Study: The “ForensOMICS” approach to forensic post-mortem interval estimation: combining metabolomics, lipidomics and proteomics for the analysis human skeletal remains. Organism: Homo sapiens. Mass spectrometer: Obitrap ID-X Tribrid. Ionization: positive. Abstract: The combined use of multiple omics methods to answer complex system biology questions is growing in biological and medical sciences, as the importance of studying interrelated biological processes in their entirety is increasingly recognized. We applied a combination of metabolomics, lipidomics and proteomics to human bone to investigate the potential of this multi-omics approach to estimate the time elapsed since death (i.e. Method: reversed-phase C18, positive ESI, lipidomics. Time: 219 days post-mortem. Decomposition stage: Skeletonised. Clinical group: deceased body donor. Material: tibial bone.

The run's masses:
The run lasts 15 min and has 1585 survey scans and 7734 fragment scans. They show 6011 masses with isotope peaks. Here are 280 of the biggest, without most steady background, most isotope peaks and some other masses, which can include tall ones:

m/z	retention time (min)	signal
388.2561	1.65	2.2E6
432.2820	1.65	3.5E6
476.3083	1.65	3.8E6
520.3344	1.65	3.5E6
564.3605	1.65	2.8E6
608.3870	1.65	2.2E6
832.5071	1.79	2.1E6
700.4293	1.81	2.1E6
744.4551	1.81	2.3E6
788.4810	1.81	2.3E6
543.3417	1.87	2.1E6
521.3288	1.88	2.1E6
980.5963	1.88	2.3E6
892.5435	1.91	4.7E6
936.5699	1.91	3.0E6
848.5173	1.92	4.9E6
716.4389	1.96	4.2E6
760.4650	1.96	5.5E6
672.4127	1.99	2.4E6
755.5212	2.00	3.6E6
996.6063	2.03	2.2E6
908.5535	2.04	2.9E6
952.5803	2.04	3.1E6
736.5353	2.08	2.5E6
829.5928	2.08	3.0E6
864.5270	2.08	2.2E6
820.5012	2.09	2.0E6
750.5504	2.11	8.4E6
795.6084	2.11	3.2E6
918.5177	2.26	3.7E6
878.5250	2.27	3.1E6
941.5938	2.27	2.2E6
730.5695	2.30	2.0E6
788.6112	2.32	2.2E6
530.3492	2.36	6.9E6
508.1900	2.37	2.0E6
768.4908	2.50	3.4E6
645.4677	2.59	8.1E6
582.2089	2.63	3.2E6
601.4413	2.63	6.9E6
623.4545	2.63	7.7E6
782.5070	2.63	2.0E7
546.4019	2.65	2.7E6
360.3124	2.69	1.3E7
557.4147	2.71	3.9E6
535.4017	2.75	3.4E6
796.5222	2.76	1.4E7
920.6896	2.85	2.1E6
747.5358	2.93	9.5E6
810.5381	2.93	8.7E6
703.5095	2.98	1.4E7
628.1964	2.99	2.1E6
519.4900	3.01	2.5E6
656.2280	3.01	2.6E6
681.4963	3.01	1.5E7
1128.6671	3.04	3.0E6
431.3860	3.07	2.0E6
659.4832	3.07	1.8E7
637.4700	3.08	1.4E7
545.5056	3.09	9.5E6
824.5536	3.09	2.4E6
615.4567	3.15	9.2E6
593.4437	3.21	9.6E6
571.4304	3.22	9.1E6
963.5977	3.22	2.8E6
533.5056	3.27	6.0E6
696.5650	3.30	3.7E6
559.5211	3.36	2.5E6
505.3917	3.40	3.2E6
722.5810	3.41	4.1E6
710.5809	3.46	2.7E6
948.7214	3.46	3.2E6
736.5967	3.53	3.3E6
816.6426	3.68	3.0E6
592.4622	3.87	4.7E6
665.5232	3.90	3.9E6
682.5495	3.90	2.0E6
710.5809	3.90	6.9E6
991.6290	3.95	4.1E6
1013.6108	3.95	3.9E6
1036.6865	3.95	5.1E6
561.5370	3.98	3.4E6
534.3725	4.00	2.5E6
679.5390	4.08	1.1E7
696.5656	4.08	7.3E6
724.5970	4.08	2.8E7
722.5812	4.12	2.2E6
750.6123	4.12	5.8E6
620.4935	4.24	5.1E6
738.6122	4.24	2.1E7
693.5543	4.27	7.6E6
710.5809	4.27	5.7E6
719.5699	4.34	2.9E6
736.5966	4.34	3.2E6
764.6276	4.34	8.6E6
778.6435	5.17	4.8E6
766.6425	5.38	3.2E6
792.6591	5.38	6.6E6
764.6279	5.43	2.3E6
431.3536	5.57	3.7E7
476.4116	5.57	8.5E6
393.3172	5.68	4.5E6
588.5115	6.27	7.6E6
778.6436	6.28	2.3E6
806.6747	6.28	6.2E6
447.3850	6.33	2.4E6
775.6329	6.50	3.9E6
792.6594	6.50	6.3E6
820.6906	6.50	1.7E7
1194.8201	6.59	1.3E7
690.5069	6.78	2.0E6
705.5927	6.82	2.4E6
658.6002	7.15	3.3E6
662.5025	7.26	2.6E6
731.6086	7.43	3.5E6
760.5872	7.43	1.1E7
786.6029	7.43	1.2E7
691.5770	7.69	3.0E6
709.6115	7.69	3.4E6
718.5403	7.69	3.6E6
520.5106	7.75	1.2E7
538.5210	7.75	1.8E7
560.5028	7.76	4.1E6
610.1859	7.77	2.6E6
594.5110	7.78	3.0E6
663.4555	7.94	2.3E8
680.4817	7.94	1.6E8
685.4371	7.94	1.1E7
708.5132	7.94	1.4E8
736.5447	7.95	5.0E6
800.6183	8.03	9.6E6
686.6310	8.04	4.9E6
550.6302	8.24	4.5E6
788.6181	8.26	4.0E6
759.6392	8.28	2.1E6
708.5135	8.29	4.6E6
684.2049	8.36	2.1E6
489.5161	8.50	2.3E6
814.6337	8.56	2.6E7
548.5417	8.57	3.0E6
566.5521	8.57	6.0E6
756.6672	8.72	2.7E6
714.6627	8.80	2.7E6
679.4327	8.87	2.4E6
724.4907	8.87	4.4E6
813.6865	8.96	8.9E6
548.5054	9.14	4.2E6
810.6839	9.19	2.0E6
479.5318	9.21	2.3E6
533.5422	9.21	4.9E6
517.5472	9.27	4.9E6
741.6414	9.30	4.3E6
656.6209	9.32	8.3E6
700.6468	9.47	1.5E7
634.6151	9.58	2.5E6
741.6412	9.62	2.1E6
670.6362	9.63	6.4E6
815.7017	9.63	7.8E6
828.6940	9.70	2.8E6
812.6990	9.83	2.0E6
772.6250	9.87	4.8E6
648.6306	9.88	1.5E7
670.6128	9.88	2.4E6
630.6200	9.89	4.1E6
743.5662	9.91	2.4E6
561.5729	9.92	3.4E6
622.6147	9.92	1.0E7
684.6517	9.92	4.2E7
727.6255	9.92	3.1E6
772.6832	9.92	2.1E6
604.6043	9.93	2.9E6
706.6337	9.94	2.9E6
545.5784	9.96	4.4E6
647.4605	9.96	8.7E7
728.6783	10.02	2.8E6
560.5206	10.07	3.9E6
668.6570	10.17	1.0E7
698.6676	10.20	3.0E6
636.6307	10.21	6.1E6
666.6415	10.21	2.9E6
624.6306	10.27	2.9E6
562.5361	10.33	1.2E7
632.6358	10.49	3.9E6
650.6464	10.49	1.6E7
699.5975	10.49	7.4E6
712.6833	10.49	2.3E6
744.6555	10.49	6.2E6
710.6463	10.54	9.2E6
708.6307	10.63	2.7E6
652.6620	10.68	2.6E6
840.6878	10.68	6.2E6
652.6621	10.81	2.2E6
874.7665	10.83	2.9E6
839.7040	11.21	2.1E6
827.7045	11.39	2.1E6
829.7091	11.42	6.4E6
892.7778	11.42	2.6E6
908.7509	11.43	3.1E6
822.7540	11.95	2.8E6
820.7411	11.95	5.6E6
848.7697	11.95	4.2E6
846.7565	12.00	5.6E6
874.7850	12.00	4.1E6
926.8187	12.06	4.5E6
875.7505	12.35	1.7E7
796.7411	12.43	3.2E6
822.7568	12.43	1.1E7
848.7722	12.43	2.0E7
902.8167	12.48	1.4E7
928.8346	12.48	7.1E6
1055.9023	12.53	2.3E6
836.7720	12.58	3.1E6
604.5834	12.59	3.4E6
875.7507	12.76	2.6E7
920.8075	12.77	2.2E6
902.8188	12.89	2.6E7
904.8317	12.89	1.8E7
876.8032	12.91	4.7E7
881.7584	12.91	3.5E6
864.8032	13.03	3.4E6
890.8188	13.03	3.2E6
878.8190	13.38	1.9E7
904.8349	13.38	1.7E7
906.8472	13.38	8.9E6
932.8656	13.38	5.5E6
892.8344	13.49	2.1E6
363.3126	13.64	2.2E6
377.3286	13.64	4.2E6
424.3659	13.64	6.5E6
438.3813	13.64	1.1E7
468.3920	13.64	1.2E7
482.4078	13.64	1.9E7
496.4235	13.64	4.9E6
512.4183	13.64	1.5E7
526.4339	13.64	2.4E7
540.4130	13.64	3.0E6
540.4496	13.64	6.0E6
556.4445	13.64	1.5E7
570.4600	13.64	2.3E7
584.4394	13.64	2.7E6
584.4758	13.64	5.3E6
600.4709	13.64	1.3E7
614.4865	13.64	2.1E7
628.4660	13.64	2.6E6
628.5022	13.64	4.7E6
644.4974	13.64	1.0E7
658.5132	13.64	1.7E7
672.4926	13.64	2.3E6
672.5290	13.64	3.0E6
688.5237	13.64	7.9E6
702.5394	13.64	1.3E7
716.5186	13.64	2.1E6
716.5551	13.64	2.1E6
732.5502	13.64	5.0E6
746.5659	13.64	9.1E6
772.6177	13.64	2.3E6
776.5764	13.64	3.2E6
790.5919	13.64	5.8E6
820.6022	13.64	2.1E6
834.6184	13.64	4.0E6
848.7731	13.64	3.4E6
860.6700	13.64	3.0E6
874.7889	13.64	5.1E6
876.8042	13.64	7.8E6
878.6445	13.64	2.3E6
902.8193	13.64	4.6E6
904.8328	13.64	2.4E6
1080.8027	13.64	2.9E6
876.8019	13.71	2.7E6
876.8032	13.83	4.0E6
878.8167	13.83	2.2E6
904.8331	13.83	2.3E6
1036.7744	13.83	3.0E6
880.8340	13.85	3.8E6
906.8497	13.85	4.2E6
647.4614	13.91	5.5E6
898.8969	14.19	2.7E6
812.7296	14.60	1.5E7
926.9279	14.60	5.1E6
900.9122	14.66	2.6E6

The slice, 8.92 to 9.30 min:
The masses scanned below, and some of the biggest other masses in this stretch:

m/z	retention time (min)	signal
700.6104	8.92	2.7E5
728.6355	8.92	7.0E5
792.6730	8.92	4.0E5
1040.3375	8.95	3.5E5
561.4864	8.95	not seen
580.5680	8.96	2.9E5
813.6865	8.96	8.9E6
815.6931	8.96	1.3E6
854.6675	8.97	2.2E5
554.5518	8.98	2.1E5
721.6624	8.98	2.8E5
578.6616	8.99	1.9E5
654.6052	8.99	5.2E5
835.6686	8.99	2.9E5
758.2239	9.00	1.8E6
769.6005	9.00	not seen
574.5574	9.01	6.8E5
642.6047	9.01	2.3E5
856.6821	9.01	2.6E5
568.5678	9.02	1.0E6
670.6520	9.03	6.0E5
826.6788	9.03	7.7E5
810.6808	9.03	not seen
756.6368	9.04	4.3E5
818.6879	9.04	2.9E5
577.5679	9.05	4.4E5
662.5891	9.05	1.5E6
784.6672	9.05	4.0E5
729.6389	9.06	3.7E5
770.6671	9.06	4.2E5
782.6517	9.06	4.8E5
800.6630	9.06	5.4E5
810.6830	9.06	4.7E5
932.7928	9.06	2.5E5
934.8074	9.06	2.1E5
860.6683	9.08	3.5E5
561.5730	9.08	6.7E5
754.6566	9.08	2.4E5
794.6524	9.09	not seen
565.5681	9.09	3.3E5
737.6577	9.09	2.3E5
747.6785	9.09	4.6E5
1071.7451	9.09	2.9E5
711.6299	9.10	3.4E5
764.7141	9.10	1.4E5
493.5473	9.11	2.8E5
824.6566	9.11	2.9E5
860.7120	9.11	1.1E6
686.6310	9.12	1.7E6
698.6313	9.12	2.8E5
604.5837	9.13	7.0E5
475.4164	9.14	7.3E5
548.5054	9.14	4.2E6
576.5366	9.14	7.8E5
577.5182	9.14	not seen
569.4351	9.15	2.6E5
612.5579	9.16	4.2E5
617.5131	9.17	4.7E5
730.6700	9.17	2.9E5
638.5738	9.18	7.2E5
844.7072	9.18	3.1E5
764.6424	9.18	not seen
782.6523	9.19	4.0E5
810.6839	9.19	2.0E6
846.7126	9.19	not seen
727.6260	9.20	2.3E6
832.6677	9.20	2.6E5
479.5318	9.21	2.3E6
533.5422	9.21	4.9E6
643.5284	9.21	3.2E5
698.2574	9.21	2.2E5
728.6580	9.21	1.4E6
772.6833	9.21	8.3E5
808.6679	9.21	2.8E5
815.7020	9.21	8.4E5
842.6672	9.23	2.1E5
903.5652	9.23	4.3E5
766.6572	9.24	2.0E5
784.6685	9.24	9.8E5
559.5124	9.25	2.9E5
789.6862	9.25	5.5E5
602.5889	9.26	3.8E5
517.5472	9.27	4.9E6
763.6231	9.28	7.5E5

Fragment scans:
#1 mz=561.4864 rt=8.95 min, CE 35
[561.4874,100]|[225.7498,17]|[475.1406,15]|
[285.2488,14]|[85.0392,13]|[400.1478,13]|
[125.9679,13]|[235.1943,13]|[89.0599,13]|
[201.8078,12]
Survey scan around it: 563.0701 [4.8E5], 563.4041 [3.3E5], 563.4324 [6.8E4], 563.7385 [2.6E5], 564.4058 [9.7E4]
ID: The ion is C34H66NaO4+. This ion alone may not settle the call.

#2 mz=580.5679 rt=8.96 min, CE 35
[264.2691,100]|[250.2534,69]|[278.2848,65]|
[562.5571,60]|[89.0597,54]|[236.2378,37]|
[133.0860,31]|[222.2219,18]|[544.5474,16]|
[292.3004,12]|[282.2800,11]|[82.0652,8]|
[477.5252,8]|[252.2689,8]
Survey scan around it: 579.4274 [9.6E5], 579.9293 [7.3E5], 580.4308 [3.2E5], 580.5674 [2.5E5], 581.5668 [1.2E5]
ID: Likely formula C37H73NO3 ([M+H]+, ion C37H74NO3+). Confidence 0.99. Class: Sphingolipids.
Fragment ions: m/z 562.5571 C37H72NO2+ | m/z 544.5474 C37H70NO+ | m/z 292.3004 C20H38N+ | m/z 282.2800 C18H36NO+ | m/z 278.2848 C19H36N+ | m/z 264.2691 C18H34N+ | m/z 252.2689 C17H34N+ | m/z 250.2534 C17H32N+ | m/z 236.2378 C16H30N+ | m/z 222.2219 C15H28N+ | m/z 82.0652 C5H8N+

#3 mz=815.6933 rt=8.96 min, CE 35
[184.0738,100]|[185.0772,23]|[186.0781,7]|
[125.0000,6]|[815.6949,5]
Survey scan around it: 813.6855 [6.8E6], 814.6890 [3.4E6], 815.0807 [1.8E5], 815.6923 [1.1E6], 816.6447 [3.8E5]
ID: Probably SM 42:2;O2, C47H93N2O6P, as [M+H]+. What was isolated is the M+2 isotope of that ion. Confidence 0.86.

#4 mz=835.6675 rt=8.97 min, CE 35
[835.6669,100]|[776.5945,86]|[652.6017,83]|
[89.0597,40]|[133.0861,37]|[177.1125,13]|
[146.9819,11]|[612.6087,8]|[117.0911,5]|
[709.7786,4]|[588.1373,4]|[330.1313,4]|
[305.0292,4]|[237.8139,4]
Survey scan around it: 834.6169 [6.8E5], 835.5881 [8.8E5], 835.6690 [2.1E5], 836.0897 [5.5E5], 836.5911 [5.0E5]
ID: [M+Na]+ of SM 42:2;O2, C47H93N2O6P. Confidence 0.96.
Fragment ions: m/z 835.6669 C47H93N2NaO6P+ precursor | m/z 776.5945 C44H84NNaO6P+ | m/z 612.6087 C42H78NO+ | m/z 146.9819 C2H5NaO4P+ | m/z 117.0911 C6H13O2+

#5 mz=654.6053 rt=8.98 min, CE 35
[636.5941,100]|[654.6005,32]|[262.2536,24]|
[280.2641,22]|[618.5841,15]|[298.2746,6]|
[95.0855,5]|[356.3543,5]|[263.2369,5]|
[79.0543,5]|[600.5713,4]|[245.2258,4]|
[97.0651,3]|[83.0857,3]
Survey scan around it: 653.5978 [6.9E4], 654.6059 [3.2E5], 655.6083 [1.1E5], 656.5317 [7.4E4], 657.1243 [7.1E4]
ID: A weak lead: Cer 40:1;O4, C40H79NO5, [M+H]+. Confidence 0.65.
Fragment ions: m/z 654.6005 C40H80NO5+ precursor | m/z 636.5941 C40H78NO4+ | m/z 618.5841 C40H76NO3+ | m/z 298.2746 C18H36NO2+ | m/z 280.2641 C18H34NO+ | m/z 263.2369 C18H31O+ | m/z 262.2536 C18H32N+ | m/z 95.0855 C7H11+ | m/z 79.0543 C6H7+

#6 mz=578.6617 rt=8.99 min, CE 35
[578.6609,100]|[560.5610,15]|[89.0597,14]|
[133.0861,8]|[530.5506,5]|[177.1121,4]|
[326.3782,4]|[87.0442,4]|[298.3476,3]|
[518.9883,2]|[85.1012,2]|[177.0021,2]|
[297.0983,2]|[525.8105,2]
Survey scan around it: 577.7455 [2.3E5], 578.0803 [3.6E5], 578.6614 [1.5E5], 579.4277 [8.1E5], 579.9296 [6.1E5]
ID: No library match. No confident formula. Fragments with one fitting formula: 89.0597 C4H9O2+, 87.0442 C4H7O2+, 85.1012 C6H13+. The spectrum may be mixed.

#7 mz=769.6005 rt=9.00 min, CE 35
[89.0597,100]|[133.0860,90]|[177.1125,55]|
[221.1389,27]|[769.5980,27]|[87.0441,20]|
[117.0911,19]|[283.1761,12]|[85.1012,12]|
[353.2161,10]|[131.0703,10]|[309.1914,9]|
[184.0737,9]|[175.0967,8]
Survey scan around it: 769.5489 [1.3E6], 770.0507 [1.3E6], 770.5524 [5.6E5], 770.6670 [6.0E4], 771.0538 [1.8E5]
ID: Best ion formula, uncertain: C46H82NaO7+.
Fragment ions: m/z 769.5980 C46H82NaO7+ precursor | m/z 309.1914 C14H29O7+ | m/z 283.1761 C12H27O7+ | m/z 175.0967 C8H15O4+ | m/z 131.0703 C6H11O3+ | m/z 117.0911 C6H13O2+ | m/z 87.0441 C4H7O2+ | m/z 85.1012 C6H13+

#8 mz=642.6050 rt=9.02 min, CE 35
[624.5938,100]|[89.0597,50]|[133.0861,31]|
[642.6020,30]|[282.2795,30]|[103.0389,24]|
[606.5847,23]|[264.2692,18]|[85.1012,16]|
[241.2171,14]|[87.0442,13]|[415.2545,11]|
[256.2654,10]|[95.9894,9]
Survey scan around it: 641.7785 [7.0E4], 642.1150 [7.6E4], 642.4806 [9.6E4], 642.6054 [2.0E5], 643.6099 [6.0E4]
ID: Probably Cer 39:0;O4, C39H79NO5, as [M+H]+. Confidence 0.71. The spectrum may be mixed.
Fragment ions: m/z 642.6020 C39H80NO5+ precursor | m/z 624.5938 C39H78NO4+ | m/z 606.5847 C39H76NO3+ | m/z 282.2795 C18H36NO+ | m/z 264.2692 C18H34N+ | m/z 241.2171 C15H29O2+ | m/z 103.0389 C4H7O3+ | m/z 87.0442 C4H7O2+ | m/z 85.1012 C6H13+

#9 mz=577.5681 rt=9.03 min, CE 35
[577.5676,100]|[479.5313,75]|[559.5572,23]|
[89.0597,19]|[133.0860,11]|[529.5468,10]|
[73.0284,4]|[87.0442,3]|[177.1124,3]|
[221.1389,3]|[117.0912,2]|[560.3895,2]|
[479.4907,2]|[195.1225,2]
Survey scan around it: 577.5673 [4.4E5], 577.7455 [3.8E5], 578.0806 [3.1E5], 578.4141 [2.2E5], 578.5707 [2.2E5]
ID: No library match. No confident formula. Precursor loses H2O to 559.5572. Fragments with one fitting formula: 89.0597 C4H9O2+, 73.0284 C3H5O2+. The spectrum may be mixed.

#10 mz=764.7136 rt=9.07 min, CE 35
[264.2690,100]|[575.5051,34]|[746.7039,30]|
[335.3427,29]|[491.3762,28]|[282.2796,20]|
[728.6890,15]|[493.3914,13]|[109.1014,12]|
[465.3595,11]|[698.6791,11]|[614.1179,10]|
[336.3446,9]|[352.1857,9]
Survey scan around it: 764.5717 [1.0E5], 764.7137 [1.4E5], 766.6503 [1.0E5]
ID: Tentatively CCCCCCCCCCCCCC=CC(O)C(CO)NC(=O)CCCCCCCCCCCCCCCOC(=O)CCCCCCCCCCCCC or a related isomer (C48H93NO5, [M+H]+). Confidence 0.51.
Fragment ions: m/z 746.7039 C48H92NO4+ | m/z 282.2796 C18H36NO+ | m/z 264.2690 C18H34N+ | m/z 109.1014 C8H13+
Candidates for C48H93NO5 [M+H]+, with the chance of each: 0.21 CCCCCCCCCCCCCC=CC(O)C(CO)NC(=O)CCCCCCCCCCCCCCCOC(=O)CCCCCCCCCCCCC | 0.21 CCCCCCCCCCCCCC=CC(O)C(CO)NC(=O)CCCCCCCCCCCCCCOC(=O)CCCCCCCCCCCCCC | 0.11 CCCCCCCCCCCCCC=CC(O)C(CO)NC(=O)CCCCCCCCCCCCCOC(=O)CCCCCCCCCCCCCCC | 0.09 CCCCCCCCCCCCCC=CC(O)C(CO)NC(=O)CCCCCCCCCCCCOC(=O)CCCCCCCCCCCCCCCC | 0.08 CCCCCCCCCCCCCC=CC(O)C(CO)NC(=O)CCCCCCCCCCCOC(=O)CCCCCCCCCCCCCCCCC | 0.30 none of these

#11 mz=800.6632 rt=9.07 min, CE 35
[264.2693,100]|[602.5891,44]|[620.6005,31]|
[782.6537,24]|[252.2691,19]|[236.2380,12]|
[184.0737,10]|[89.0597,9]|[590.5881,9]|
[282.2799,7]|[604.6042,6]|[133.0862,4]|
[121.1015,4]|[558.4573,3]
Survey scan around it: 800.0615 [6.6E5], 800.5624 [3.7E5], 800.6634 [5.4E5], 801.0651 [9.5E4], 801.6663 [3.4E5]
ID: Best ion formula, uncertain: C46H90NO9+. This spectrum alone may not be enough to confirm it. Confidence 0.79. The spectrum may be mixed.
Fragment ions: m/z 782.6537 C46H88NO8+ | m/z 604.6042 C40H78NO2+ | m/z 602.5891 C40H76NO2+ | m/z 590.5881 C39H76NO2+ | m/z 282.2799 C18H36NO+ | m/z 264.2693 C18H34N+ | m/z 252.2691 C17H34N+ | m/z 236.2380 C16H30N+

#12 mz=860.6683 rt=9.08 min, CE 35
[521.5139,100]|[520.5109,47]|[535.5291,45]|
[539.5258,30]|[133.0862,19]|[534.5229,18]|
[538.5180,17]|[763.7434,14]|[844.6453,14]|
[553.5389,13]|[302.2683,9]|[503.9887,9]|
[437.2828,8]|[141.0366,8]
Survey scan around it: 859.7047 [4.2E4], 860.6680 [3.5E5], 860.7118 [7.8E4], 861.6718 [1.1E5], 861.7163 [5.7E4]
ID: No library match. No confident formula.

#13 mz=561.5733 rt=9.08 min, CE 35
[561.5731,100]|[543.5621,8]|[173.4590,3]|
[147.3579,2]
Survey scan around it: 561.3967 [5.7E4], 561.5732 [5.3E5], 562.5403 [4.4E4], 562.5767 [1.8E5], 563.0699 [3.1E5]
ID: Best ion formula, uncertain: C37H73N2O+. This scan alone may not settle the call. Confidence 0.77.
Fragment ions: m/z 561.5731 C37H73N2O+ precursor | m/z 543.5621 C37H71N2+
Candidates for C37H72N2O [M+H]+, with the chance of each: 0.15 1,3-bis(octadec-1-enyl)urea, CCCCCCCCCCCCCCCCC=CNC(=O)NC=CCCCCCCCCCCCCCCCC | 0.85 none of these

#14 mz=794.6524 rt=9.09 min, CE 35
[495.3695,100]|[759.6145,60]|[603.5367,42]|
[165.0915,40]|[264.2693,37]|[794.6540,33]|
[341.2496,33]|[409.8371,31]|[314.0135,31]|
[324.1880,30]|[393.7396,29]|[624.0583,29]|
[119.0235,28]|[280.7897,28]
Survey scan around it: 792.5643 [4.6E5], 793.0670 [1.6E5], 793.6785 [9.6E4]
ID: The fragments point to hexosylceramide: HexCer 18:1;O2/23:2, C47H87NO8, [M+H]+.
Fragment ions: m/z 794.6540 C47H88NO8+ precursor | m/z 759.6145 C47H83O7+ | m/z 603.5367 C39H71O4+ | m/z 495.3695 C29H51O6+ | m/z 324.1880 C25H24+• | m/z 264.2693 C18H34N+ | m/z 165.0915 C10H13O2+

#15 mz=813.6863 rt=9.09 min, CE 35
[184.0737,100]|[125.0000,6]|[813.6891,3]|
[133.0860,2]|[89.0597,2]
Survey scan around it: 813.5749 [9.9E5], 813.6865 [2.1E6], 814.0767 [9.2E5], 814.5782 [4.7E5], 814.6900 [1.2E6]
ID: SM 42:2;O2, C47H93N2O6P, [M+H]+; sphingomyelin by its class-specific fragments.
Fragment ions: m/z 813.6891 C47H94N2O6P+ precursor | m/z 184.0737 C5H15NO4P+ | m/z 125.0000 C2H6O4P+

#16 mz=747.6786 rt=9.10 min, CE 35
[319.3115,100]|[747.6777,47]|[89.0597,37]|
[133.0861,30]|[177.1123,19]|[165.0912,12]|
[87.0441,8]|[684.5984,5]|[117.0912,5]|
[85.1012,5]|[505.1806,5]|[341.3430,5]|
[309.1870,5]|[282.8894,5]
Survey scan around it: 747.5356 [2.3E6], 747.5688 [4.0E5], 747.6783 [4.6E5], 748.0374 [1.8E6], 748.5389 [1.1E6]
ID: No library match. No confident formula. Fragments with one fitting formula: 117.0912 C6H13O2+, 89.0597 C4H9O2+, 87.0441 C4H7O2+. The spectrum may be mixed.

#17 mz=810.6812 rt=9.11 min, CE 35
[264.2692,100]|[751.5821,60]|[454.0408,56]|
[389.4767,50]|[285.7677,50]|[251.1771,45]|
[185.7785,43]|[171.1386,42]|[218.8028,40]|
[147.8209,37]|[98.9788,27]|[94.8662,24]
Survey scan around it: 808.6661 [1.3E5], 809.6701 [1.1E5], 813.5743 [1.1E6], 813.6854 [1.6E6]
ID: Fragments are those of a hexosylceramide. Mass fits HexCer 18:1;O2/24:1, C48H91NO8, as [M+H]+.
Fragment ions: m/z 264.2692 C18H34N+ | m/z 171.1386 C10H19O2+

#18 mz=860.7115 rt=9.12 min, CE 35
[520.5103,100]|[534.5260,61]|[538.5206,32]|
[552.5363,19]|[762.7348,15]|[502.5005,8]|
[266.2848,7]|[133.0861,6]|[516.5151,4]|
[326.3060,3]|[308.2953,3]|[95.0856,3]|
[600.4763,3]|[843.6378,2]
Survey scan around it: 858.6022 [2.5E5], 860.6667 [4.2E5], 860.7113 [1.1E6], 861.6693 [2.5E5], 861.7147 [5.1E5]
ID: Best ion formula, uncertain: C49H99NO8P+. Confidence 0.83.
Fragment ions: m/z 762.7348 C49H96NO4+ | m/z 552.5363 C35H70NO3+ | m/z 538.5206 C34H68NO3+ | m/z 534.5260 C35H68NO2+ | m/z 520.5103 C34H66NO2+ | m/z 516.5151 C35H66NO+ | m/z 502.5005 C34H64NO+ | m/z 266.2848 C18H36N+

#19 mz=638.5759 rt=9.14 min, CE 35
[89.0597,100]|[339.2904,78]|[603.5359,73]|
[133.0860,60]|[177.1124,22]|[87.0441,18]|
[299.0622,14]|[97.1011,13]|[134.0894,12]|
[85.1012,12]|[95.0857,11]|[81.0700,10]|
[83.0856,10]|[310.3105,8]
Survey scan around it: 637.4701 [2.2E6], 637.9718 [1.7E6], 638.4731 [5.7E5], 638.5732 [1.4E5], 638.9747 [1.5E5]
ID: Likely formula C39H72O5 ([M+NH4]+, ion C39H76NO5+). Confidence 0.99.
Fragment ions: m/z 603.5359 C39H71O4+ | m/z 339.2904 C21H39O3+ | m/z 310.3105 C20H40NO+ | m/z 97.1011 C7H13+ | m/z 95.0857 C7H11+ | m/z 87.0441 C4H7O2+ | m/z 85.1012 C6H13+ | m/z 83.0856 C6H11+ | m/z 81.0700 C6H9+

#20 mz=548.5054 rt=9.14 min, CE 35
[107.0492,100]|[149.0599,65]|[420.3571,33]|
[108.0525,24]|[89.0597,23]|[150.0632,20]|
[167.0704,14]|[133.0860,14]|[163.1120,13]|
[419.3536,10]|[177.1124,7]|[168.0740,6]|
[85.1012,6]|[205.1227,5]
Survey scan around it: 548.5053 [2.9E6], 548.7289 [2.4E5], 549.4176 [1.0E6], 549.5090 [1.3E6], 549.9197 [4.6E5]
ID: [M+NH4]+ of C35H62O3; probably Irganox 1076, CCCCCCCCCCCCCCCCCCOC(=O)CCc1cc(C(C)(C)C)c(O)c(C(C)(C)C)c1 or a near isomer. This scan alone may not settle the call. Confidence 0.78.
Fragment ions: m/z 419.3536 C27H47O3+ | m/z 205.1227 C13H17O2+ | m/z 167.0704 C9H11O3+ | m/z 163.1120 C11H15O+ | m/z 149.0599 C9H9O2+ | m/z 107.0492 C7H7O+ | m/z 85.1012 C6H13+

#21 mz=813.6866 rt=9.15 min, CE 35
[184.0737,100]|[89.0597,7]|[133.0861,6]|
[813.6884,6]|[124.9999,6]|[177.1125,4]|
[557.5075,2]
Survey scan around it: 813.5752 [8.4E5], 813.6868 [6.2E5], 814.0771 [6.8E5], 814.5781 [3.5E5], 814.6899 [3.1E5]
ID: [M+H]+ of SM 42:2;O2, C47H93N2O6P. Confidence 0.98.
Fragment ions: m/z 813.6884 C47H94N2O6P+ precursor | m/z 184.0737 C5H15NO4P+ | m/z 124.9999 C2H6O4P+

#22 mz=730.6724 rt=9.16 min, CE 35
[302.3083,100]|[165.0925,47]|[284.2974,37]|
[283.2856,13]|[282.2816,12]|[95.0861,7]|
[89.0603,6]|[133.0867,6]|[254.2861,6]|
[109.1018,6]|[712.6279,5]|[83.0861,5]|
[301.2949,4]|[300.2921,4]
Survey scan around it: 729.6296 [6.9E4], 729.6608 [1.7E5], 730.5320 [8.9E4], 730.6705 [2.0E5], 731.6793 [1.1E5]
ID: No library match. No confident formula. Fragments with one fitting formula: 109.1018 C8H13+, 95.0861 C7H11+, 89.0603 C4H9O2+.

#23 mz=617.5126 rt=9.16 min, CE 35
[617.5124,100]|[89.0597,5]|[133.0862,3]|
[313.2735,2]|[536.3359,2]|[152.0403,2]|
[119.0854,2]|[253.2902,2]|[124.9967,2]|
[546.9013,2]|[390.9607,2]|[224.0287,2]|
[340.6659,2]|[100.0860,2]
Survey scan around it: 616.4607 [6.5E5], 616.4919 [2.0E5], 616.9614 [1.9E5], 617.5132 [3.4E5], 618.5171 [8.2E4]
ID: Best ion formula, uncertain: C37H70NaO5+. This scan alone may not settle the call.

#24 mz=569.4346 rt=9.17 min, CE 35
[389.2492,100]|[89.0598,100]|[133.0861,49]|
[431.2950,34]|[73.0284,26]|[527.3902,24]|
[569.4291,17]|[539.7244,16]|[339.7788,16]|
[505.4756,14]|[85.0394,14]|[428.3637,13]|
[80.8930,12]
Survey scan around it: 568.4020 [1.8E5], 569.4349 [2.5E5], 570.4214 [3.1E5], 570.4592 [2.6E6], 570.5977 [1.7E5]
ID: Elutes with scan 20, and the two masses fit one molecule, C35H62O3, as [M+NH4]+ there and [M+K]+ here. That would make the ion C35H62KO3+.

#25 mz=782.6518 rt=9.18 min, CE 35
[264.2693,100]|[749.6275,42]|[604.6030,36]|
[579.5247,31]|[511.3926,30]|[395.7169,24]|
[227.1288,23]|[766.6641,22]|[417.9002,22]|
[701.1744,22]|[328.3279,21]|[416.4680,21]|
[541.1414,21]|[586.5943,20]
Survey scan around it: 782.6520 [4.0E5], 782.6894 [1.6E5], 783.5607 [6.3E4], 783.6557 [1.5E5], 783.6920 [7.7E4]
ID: hexosylceramide; HexCer 18:1;O2/22:1; C46H87NO8; [M+H]+.
Fragment ions: m/z 604.6030 C40H78NO2+ | m/z 586.5943 C40H76NO+ | m/z 264.2693 C18H34N+ | m/z 227.1288 C12H19O4+

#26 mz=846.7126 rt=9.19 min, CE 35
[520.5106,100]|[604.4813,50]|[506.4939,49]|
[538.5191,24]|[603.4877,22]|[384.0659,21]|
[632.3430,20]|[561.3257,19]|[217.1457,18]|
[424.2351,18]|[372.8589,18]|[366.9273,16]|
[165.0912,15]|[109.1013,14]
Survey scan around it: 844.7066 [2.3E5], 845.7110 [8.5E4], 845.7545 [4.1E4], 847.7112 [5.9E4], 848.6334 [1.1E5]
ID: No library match. No confident formula. Fragments with one fitting formula: 109.1013 C8H13+.

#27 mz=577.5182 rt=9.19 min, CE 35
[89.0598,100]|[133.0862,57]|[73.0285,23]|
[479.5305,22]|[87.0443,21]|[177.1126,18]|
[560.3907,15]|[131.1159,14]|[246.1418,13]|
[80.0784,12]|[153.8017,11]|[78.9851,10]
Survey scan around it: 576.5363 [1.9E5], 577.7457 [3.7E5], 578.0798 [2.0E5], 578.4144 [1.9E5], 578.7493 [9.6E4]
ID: The ion is C37H69O4+. Confidence 0.91. Class: Glycerolipids. This scan alone may not settle the call.
Fragment ions: m/z 87.0443 C4H7O2+ | m/z 73.0285 C3H5O2+

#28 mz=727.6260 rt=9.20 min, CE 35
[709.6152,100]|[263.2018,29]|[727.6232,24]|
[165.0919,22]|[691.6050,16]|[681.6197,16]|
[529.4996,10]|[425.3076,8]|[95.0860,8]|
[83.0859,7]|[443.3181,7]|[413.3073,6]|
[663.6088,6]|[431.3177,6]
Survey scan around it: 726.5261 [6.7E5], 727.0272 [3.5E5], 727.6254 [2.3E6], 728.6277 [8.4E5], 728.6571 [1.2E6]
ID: Best ion formula, uncertain: C47H83O5+. This scan alone may not settle the call. Confidence 0.73.
Fragment ions: m/z 727.6232 C47H83O5+ precursor | m/z 709.6152 C47H81O4+ | m/z 691.6050 C47H79O3+ | m/z 681.6197 C46H81O3+ | m/z 663.6088 C46H79O2+ | m/z 529.4996 C36H65O2+ | m/z 165.0919 C10H13O2+ | m/z 95.0860 C7H11+ | m/z 83.0859 C6H11+

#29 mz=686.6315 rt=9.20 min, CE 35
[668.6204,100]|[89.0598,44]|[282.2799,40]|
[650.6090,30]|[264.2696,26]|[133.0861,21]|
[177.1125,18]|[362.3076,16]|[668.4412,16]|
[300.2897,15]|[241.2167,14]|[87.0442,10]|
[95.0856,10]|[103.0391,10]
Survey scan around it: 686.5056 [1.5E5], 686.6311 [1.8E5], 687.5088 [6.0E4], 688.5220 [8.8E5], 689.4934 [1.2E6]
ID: A weak lead: Cer 41:0;O5, C41H83NO6, [M+H]+. Confidence 0.86.
Fragment ions: m/z 668.6204 C41H82NO5+ | m/z 650.6090 C41H80NO4+ | m/z 300.2897 C18H38NO2+ | m/z 282.2799 C18H36NO+ | m/z 264.2696 C18H34N+ | m/z 241.2167 C15H29O2+ | m/z 103.0391 C4H7O3+ | m/z 95.0856 C7H11+ | m/z 87.0442 C4H7O2+

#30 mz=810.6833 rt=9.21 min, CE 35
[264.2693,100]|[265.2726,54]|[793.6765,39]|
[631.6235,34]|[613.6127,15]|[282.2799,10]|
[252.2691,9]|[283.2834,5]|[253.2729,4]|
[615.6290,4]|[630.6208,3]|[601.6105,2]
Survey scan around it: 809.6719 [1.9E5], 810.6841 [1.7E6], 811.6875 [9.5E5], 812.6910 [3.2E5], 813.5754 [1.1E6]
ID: Lipid: HexCer 18:1;O2/24:1 (C48H91NO8, [M+H]+).
Fragment ions: m/z 613.6127 C39H81O4+ | m/z 282.2799 C18H36NO+ | m/z 264.2693 C18H34N+ | m/z 252.2691 C17H34N+

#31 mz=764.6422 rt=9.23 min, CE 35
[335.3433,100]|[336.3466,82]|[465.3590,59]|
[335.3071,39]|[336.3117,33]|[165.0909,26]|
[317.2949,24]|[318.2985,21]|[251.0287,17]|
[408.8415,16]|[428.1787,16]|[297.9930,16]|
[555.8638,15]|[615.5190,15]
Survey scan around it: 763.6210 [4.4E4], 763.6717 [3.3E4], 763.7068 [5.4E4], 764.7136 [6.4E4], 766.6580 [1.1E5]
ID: The ion is C46H86NO7+. This scan alone may not settle the call. Some main peaks are unassigned, so the spectrum may be mixed.

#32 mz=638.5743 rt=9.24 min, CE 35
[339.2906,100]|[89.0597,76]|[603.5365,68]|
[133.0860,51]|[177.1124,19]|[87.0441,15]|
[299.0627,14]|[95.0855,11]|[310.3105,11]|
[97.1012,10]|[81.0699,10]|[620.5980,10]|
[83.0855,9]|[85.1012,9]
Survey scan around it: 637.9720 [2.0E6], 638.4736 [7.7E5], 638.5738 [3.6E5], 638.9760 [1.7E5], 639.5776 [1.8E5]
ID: Likely formula C39H72O5 ([M+NH4]+, ion C39H76NO5+). Confidence 0.99.
Fragment ions: m/z 603.5365 C39H71O4+ | m/z 339.2906 C21H39O3+ | m/z 310.3105 C20H40NO+ | m/z 97.1012 C7H13+ | m/z 95.0855 C7H11+ | m/z 87.0441 C4H7O2+ | m/z 85.1012 C6H13+ | m/z 83.0855 C6H11+ | m/z 81.0699 C6H9+

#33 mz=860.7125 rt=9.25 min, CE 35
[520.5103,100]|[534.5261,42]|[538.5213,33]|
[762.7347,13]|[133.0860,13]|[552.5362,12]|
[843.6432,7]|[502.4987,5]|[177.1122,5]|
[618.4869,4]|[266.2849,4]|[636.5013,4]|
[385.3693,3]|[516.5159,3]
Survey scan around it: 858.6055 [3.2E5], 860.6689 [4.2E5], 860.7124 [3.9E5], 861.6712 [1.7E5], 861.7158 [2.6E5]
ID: Best ion formula, uncertain: C49H99NO8P+. Confidence 0.58. The spectrum may be mixed.
Fragment ions: m/z 762.7347 C49H96NO4+ | m/z 618.4869 C34H69NO6P+ | m/z 552.5362 C35H70NO3+ | m/z 538.5213 C34H68NO3+ | m/z 534.5261 C35H68NO2+ | m/z 520.5103 C34H66NO2+ | m/z 502.4987 C34H64NO+

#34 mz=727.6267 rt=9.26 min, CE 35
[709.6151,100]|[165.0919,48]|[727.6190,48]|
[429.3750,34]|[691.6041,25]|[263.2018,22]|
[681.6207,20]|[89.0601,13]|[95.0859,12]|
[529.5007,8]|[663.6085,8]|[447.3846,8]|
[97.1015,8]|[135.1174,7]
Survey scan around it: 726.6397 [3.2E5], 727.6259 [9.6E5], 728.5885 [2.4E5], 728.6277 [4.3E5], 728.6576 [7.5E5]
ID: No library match. No confident formula. Precursor loses H2O to 709.6151, 2 H2O to 691.6041, CH2O2 to 681.6207. Fragments with one fitting formula: 135.1174 C10H15+, 97.1015 C7H13+, 95.0859 C7H11+, 89.0601 C4H9O2+.

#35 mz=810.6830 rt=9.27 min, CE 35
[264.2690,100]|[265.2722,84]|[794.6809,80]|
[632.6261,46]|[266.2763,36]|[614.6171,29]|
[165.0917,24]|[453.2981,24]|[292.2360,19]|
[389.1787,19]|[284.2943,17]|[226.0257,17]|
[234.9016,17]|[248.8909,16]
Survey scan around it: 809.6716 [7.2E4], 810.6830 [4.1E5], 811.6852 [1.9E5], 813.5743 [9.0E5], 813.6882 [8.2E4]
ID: The fragments point to hexosylceramide: HexCer 18:1;O2/24:1, C48H91NO8, [M+H]+.
Fragment ions: m/z 632.6261 C46H80+• | m/z 284.2943 C18H38NO+ | m/z 264.2690 C18H34N+ | m/z 165.0917 C10H13O2+

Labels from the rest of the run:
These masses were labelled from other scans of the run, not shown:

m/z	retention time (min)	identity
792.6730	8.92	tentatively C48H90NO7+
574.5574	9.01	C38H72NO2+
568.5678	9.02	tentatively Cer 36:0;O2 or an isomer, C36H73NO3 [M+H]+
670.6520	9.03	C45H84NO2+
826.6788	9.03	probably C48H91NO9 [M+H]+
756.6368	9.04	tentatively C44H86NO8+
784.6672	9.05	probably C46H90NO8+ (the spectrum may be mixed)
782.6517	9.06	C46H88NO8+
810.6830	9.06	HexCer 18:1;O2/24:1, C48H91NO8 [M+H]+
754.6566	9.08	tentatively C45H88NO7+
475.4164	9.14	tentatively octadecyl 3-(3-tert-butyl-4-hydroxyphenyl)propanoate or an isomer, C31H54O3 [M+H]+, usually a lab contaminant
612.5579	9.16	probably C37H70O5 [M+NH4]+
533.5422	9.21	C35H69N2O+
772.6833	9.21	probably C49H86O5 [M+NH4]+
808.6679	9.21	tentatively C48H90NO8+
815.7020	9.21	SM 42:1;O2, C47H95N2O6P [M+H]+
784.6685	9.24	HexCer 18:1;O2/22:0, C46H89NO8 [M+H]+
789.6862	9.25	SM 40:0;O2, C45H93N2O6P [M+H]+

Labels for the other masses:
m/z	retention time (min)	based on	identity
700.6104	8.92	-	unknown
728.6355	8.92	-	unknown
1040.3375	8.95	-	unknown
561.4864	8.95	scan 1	probably C34H66NaO4+ (not in the survey scan, so doubtful)
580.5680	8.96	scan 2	probably C37H73NO3 [M+H]+
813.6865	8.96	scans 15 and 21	SM 42:2;O2, C47H93N2O6P [M+H]+
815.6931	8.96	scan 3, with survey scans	probably an isotope peak of 813.6865
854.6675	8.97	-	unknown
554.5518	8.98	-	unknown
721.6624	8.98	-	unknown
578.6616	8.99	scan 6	unknown
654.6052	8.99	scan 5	tentatively Cer 40:1;O4, C40H79NO5 [M+H]+
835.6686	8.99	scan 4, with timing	probably [M+Na]+ of the molecule that gives 813.6865 (SM 42:2;O2)
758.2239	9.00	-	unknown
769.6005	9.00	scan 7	tentatively C46H82NaO7+ (not in the survey scan, so doubtful)
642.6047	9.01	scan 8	likely Cer 39:0;O4, C39H79NO5 [M+H]+ (the spectrum may be mixed)
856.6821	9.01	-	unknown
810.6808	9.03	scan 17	HexCer 18:1;O2/24:1, C48H91NO8 [M+H]+ (not in the survey scan, so doubtful)
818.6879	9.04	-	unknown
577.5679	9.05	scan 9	unknown
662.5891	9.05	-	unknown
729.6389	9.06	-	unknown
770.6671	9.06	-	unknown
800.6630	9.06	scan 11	tentatively C46H90NO9+ (the spectrum may be mixed)
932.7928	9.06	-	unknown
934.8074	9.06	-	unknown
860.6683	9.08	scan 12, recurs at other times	unknown (perhaps background, or a peak's tail)
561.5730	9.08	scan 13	tentatively C37H73N2O+
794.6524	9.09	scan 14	HexCer 18:1;O2/23:2, C47H87NO8 [M+H]+ (not in the survey scan, so doubtful)
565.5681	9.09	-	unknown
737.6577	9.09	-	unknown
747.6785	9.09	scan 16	unknown
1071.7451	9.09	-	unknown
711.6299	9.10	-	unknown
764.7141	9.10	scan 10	tentatively CCCCCCCCCCCCCC=CC(O)C(CO)NC(=O)CCCCCCCCCCCCCCCOC(=O)CCCCCCCCCCCCC or an isomer, C48H93NO5 [M+H]+
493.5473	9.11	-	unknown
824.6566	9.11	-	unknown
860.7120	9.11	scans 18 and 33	tentatively C49H99NO8P+
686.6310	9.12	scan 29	tentatively Cer 41:0;O5, C41H83NO6 [M+H]+
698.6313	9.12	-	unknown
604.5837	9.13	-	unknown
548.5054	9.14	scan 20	likely Irganox 1076 or an isomer, C35H62O3 [M+NH4]+, usually a lab contaminant
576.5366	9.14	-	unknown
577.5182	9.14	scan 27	probably C37H69O4+ (not in the survey scan, so doubtful)
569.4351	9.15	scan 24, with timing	probably [M+K]+ of the molecule that gives 548.5054 (likely Irganox 1076 or an isomer), usually a lab contaminant
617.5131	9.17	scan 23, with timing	probably [M+Na]+ of the molecule that gives 612.5579 (C37H70O5)
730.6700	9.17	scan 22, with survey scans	probably an isotope peak of 728.6580
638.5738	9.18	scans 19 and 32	probably C39H72O5 [M+NH4]+
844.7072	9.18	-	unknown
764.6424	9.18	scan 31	probably C46H86NO7+ (the spectrum may be mixed) (not in the survey scan, so doubtful)
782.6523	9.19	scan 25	HexCer 18:1;O2/22:1, C46H87NO8 [M+H]+
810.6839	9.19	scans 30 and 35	HexCer 18:1;O2/24:1, C48H91NO8 [M+H]+
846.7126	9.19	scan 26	unknown
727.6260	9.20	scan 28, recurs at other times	tentatively C47H83O5+ (perhaps background, or a peak's tail)
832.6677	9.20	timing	probably [M+Na]+ of the molecule that gives 810.6839 (HexCer 18:1;O2/24:1)
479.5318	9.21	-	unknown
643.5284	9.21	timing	probably [M+Na]+ of the molecule that gives 638.5738 (C39H72O5)
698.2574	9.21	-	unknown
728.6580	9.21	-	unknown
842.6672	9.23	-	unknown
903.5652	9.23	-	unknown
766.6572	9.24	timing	probably [M+H-H2O]+ of the molecule that gives 784.6685 (HexCer 18:1;O2/22:0)
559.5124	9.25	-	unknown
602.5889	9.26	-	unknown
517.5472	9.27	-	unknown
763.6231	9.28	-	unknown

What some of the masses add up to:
- At 8.96 min, 2 masses probably come from one molecule, SM 42:2;O2 (C47H93N2O6P): 813.6865 [M+H]+ and 835.6686 [M+Na]+.
- At 9.14 min, 2 masses probably come from one molecule, likely Irganox 1076 or an isomer (C35H62O3), usually a lab contaminant: 548.5054 [M+NH4]+ and 569.4351 [M+K]+.
- At 9.16 min, 2 masses probably come from one molecule, C37H70O5: 612.5579 [M+NH4]+ and 617.5131 [M+Na]+.
- At 9.18 min, 2 masses probably come from one molecule, C39H72O5: 638.5738 [M+NH4]+ and 643.5284 [M+Na]+.
- At 9.19 min, 2 masses probably come from one molecule, HexCer 18:1;O2/24:1 (C48H91NO8): 810.6839 [M+H]+ and 832.6677 [M+Na]+.
- At 9.24 min, 2 masses probably come from one molecule, HexCer 18:1;O2/22:0 (C46H89NO8): 784.6685 [M+H]+ and 766.6572 [M+H-H2O]+.